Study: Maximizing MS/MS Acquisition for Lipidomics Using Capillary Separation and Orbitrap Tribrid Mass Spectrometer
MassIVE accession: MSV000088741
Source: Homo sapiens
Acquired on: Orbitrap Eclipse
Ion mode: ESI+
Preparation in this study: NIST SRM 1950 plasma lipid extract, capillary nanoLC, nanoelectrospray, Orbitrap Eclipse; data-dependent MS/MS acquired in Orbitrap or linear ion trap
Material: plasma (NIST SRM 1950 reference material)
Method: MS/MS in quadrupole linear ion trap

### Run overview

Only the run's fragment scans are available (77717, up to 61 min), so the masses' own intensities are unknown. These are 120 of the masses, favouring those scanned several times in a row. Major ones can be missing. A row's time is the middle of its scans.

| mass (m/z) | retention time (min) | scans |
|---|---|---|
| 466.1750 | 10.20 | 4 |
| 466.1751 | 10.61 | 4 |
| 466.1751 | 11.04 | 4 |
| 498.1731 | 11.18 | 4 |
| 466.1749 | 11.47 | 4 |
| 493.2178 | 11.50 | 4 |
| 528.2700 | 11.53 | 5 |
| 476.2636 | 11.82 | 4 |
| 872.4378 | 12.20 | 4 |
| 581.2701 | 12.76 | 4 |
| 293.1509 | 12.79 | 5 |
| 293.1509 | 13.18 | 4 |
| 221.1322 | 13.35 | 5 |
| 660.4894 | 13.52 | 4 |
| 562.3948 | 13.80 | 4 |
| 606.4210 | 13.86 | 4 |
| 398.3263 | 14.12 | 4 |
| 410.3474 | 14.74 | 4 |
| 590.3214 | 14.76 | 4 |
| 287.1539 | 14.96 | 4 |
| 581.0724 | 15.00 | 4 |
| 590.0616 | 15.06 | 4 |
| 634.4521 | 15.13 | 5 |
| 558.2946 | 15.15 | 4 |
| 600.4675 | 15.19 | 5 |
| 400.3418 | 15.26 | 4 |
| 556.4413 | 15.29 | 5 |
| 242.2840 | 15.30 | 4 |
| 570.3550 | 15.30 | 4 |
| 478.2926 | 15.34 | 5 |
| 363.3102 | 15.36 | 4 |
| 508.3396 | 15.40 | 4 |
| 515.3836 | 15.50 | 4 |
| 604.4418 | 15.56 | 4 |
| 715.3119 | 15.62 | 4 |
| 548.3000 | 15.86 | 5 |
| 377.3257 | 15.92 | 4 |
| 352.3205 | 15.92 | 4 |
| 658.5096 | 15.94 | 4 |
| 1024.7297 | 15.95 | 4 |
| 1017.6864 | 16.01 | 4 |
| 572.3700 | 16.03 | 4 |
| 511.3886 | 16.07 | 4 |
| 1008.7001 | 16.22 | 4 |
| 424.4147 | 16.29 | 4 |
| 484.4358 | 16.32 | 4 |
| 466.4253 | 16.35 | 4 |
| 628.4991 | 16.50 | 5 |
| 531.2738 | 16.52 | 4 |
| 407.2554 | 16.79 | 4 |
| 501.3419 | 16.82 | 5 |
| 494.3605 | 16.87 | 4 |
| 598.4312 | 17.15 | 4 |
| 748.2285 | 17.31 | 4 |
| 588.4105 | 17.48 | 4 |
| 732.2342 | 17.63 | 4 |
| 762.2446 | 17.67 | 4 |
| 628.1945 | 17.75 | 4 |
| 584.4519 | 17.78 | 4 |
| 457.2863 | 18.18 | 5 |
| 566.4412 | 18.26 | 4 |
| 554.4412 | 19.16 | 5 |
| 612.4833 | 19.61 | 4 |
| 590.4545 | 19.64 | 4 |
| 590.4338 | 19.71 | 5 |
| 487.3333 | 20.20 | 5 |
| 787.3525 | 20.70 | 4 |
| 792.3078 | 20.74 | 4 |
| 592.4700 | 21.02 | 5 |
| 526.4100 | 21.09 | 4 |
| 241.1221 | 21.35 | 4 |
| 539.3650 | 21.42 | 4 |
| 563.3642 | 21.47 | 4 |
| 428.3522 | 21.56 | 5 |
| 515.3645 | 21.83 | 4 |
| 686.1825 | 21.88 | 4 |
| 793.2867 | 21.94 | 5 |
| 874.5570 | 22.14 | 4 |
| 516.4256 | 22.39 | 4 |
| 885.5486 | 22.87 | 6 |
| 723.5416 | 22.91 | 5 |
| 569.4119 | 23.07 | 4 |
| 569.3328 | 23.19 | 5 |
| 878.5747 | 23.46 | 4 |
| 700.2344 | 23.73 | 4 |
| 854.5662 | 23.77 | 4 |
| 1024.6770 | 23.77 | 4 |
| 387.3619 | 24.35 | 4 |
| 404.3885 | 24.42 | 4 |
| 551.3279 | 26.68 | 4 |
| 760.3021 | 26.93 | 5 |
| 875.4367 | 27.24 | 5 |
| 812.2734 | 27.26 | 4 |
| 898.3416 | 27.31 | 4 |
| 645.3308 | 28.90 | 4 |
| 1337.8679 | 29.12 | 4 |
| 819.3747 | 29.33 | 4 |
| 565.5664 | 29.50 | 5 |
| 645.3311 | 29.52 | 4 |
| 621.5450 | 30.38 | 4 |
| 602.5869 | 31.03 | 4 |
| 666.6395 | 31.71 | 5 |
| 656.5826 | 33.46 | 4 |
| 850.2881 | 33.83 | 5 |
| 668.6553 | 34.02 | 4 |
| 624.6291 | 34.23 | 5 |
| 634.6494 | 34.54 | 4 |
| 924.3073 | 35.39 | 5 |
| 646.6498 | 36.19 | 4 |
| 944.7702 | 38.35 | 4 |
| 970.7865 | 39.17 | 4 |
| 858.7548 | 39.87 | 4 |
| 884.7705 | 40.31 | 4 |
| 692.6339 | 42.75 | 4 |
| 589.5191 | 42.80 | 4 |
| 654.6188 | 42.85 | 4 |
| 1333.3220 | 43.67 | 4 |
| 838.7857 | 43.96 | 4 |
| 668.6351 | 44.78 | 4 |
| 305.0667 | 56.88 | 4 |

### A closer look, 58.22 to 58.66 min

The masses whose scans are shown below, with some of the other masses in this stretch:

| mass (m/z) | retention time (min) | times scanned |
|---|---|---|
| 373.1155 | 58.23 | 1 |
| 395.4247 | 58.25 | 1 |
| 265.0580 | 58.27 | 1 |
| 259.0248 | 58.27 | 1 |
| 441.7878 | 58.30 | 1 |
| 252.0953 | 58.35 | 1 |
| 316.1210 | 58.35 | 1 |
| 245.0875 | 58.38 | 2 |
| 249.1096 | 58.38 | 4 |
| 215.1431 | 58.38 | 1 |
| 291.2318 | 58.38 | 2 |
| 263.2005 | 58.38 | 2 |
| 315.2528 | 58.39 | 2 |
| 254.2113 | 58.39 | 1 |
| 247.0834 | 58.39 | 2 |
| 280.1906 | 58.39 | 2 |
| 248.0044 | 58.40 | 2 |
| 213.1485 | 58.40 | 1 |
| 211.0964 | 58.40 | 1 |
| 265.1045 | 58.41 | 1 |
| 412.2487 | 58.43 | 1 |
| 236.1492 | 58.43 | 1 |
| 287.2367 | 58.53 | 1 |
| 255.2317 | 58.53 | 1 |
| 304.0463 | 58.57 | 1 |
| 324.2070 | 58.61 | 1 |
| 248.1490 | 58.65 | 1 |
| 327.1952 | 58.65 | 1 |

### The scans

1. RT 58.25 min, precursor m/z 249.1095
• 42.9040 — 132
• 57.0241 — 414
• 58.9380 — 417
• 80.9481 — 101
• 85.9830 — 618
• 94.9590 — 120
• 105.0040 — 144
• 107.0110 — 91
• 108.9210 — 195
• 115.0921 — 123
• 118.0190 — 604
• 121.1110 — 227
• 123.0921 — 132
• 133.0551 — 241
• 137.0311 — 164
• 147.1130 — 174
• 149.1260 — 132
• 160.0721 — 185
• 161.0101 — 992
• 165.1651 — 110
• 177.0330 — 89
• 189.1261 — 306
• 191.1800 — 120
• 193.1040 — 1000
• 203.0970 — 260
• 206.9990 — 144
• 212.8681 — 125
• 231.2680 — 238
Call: The ion is C12H18NaO4+. This ion alone may not settle the call. Some main peaks are unassigned, so the spectrum may be mixed.

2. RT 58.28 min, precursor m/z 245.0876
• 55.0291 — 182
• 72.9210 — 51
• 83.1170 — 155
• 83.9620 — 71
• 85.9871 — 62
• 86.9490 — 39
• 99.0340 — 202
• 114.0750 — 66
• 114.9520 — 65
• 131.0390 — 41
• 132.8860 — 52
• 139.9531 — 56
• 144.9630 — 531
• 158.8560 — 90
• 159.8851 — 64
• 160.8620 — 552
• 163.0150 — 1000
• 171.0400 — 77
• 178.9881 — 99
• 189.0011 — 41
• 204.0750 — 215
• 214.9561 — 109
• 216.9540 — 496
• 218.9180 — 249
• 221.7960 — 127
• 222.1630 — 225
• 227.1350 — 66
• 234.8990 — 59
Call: No annotation.

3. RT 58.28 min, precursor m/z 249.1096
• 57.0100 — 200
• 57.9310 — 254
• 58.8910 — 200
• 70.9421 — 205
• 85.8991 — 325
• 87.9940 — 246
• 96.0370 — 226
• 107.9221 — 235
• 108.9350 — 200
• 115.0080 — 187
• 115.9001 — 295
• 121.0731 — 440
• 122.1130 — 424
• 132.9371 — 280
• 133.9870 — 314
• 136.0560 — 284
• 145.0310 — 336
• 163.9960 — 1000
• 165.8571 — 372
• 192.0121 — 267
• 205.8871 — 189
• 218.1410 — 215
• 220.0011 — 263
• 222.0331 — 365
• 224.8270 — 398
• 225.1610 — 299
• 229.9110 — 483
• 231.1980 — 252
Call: The ion is C12H18NaO4+. This ion alone may not settle the call. Some main peaks are unassigned, so the spectrum may be mixed.

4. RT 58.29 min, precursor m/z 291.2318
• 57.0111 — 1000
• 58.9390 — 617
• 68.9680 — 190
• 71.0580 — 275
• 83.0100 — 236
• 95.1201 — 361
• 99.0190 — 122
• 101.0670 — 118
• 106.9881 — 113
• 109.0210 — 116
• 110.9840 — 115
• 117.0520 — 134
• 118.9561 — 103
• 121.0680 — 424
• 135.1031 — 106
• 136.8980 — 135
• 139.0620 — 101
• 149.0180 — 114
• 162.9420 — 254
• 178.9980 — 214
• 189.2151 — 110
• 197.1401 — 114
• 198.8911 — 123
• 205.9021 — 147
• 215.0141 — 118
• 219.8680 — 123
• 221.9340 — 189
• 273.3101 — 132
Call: Tentative composition C19H31O2+. Some main peaks are unassigned, so the spectrum may be mixed.

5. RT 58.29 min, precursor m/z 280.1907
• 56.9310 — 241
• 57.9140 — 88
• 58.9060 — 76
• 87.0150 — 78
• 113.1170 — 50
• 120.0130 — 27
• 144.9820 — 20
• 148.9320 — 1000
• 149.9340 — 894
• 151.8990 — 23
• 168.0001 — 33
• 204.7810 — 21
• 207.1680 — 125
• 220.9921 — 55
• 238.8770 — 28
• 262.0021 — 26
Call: Tentative composition C16H26NO3+. Some main peaks are unassigned, so the spectrum may be mixed.

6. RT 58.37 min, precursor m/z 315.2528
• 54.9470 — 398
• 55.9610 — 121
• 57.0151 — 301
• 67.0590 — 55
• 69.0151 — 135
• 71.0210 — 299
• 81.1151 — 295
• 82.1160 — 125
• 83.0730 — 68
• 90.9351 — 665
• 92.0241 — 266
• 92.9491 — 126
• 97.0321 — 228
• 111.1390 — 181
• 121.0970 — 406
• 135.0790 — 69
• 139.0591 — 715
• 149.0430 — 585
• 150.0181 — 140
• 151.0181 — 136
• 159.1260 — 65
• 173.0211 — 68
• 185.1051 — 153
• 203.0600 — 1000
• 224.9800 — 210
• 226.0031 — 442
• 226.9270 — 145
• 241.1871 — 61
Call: Tentative composition C18H35O4+. A better scan would help confirm this. Some main peaks are unassigned, so the spectrum may be mixed.

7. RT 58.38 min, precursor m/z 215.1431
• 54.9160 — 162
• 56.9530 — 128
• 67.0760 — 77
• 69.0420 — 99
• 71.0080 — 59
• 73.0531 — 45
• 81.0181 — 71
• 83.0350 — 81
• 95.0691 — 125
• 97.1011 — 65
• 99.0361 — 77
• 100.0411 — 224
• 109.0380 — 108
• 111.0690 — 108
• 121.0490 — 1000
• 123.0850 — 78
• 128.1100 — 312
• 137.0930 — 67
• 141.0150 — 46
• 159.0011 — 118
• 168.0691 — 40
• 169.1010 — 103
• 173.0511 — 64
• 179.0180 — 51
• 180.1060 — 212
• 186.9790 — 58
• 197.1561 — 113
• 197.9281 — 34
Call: Precursor loses H2O + NH3 to 180.1060, C2H6O to 169.1010.

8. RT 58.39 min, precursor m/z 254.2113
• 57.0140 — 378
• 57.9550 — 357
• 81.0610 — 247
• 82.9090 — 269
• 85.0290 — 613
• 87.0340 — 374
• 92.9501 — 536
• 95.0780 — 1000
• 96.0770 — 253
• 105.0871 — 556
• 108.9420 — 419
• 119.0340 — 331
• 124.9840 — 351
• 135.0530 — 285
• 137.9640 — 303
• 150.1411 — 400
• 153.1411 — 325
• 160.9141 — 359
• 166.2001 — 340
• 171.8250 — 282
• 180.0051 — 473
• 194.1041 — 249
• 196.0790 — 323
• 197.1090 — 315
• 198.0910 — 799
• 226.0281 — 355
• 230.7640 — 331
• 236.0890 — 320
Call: Tentative composition C15H28NO2+. Some main peaks are unassigned, so the spectrum may be mixed.

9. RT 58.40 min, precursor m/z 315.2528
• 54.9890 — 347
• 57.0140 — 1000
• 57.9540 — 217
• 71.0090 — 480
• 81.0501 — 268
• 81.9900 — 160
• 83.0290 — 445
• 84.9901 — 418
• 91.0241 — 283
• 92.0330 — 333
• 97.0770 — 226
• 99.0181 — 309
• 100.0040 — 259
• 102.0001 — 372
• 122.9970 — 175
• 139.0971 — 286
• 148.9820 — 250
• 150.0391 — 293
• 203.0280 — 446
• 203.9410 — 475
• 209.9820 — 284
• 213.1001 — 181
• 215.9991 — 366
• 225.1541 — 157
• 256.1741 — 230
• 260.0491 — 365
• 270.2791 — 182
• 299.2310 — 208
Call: Tentative composition C18H35O4+. A better scan would help confirm this. Some main peaks are unassigned, so the spectrum may be mixed.

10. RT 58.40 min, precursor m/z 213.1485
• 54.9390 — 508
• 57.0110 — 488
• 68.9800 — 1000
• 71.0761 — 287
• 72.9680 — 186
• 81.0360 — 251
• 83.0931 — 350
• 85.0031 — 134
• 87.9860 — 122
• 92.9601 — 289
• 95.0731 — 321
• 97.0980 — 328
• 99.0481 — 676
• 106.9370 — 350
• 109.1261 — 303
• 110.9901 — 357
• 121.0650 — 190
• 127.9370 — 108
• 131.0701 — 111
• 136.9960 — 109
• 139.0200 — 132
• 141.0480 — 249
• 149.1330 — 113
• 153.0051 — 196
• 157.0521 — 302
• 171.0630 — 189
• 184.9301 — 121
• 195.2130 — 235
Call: Tentative composition C12H21O3+. This spectrum alone may not be enough to confirm it. Some main peaks are unassigned, so the spectrum may be mixed.

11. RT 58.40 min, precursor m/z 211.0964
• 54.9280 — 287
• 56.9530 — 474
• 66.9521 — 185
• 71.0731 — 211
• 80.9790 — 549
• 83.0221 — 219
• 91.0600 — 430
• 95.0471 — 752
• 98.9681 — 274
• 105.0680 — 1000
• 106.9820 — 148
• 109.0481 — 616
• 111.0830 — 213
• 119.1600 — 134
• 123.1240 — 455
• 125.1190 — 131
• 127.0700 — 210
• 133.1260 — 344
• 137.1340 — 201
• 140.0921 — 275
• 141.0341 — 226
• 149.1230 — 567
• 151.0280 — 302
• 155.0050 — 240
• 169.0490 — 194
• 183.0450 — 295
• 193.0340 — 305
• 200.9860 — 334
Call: Tentative composition C11H15O4+. Some main peaks are unassigned, so the spectrum may be mixed.

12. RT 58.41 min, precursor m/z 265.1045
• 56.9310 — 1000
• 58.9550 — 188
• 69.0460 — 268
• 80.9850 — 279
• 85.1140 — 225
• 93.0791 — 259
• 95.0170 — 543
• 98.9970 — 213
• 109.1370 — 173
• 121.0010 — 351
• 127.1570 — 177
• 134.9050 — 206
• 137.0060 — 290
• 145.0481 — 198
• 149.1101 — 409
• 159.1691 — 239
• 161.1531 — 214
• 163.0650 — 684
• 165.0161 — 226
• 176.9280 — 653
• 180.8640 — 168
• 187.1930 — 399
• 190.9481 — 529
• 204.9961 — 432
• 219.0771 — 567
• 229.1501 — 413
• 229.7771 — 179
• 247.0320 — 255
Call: Not annotated.

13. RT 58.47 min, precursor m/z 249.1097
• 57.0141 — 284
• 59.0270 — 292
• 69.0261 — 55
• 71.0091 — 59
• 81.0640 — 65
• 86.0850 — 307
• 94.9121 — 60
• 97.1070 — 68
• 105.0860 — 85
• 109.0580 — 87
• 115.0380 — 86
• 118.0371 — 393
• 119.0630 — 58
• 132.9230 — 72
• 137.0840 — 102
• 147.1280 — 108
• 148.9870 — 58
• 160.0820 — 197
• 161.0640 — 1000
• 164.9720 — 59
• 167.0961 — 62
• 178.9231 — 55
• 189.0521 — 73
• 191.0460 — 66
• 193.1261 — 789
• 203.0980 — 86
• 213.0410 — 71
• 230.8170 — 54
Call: Tentative composition C12H18NaO4+. This ion alone may not settle the call. Some main peaks are unassigned, so the spectrum may be mixed.

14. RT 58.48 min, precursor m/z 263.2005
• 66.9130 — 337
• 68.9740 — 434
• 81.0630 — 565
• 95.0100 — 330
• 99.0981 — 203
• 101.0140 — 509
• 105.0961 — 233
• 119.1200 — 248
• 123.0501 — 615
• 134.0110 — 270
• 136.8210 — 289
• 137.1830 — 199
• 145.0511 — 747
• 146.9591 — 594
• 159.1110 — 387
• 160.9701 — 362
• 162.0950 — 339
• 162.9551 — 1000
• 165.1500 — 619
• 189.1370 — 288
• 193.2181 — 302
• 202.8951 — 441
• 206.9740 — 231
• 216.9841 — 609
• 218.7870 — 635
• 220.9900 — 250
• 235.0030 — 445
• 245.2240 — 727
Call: Tentative composition C17H27O2+. Some main peaks are unassigned, so the spectrum may be mixed.

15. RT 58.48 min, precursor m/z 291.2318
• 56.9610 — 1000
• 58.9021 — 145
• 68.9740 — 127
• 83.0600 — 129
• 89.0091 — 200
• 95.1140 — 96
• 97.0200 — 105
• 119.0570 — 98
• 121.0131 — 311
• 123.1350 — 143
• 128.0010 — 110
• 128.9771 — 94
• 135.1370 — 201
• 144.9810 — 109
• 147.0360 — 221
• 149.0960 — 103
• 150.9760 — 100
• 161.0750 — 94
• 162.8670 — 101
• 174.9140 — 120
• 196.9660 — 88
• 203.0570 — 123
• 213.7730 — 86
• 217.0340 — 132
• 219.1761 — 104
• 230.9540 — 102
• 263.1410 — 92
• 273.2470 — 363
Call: Tentative composition C19H31O2+. Some main peaks are unassigned, so the spectrum may be mixed.

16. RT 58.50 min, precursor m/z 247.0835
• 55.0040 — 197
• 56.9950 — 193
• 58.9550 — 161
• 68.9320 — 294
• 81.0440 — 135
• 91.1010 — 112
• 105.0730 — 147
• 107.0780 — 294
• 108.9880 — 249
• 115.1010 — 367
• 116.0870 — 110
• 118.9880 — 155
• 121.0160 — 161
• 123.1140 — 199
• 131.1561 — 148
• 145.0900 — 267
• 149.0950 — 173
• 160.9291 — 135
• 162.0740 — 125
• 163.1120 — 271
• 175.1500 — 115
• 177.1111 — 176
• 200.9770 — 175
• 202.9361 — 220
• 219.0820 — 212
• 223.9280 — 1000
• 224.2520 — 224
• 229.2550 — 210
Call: Unassigned.

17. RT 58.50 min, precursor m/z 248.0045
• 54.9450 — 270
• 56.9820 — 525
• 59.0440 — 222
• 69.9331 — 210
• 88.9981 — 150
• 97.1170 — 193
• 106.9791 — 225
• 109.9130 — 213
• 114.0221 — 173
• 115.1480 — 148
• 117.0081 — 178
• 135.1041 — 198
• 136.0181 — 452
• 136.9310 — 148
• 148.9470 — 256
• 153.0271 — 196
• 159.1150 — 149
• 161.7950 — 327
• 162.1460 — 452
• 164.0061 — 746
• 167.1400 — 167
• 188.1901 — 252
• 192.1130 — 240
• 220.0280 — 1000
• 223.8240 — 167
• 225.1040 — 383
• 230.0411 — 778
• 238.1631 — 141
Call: Not annotated.

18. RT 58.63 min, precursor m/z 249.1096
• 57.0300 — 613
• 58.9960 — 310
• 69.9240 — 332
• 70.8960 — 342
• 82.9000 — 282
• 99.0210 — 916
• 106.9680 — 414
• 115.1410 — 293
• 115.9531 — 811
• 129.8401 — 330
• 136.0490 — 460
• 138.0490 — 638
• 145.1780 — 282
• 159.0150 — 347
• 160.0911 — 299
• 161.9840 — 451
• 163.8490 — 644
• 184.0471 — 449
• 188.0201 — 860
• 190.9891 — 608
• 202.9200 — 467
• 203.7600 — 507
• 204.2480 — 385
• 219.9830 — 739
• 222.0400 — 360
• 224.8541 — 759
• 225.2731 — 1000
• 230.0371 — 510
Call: The ion is C12H18NaO4+. This ion alone may not settle the call.

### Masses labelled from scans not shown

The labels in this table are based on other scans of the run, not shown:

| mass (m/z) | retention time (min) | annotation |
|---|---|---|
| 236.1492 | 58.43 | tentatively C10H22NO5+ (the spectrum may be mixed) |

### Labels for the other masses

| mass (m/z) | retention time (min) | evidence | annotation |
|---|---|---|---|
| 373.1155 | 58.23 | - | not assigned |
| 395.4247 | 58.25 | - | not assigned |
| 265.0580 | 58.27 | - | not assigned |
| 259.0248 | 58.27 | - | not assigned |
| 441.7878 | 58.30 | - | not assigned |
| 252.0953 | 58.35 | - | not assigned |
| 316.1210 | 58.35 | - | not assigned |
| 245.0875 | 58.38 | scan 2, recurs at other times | not assigned (perhaps background, or a peak's tail) |
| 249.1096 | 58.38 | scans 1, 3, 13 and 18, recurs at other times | probably C12H18NaO4+ (the spectrum may be mixed) (perhaps background, or a peak's tail) |
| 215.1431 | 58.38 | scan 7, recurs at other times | not assigned (perhaps background, or a peak's tail) |
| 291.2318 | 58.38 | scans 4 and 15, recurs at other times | tentatively C19H31O2+ (the spectrum may be mixed) (perhaps background, or a peak's tail) |
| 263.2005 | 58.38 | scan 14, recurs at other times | tentatively C17H27O2+ (the spectrum may be mixed) (perhaps background, or a peak's tail) |
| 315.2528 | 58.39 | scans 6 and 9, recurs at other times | tentatively C18H35O4+ (the spectrum may be mixed) (perhaps background, or a peak's tail) |
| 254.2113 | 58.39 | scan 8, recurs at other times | tentatively C15H28NO2+ (the spectrum may be mixed) (perhaps background, or a peak's tail) |
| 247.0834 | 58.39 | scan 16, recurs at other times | not assigned (perhaps background, or a peak's tail) |
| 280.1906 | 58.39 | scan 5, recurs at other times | tentatively C16H26NO3+ (the spectrum may be mixed) (perhaps background, or a peak's tail) |
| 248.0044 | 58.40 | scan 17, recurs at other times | not assigned (perhaps background, or a peak's tail) |
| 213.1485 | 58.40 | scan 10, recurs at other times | tentatively C12H21O3+ (the spectrum may be mixed) (perhaps background, or a peak's tail) |
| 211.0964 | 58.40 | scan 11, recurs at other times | tentatively C11H15O4+ (the spectrum may be mixed) (perhaps background, or a peak's tail) |
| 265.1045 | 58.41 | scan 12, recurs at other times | not assigned (perhaps background, or a peak's tail) |
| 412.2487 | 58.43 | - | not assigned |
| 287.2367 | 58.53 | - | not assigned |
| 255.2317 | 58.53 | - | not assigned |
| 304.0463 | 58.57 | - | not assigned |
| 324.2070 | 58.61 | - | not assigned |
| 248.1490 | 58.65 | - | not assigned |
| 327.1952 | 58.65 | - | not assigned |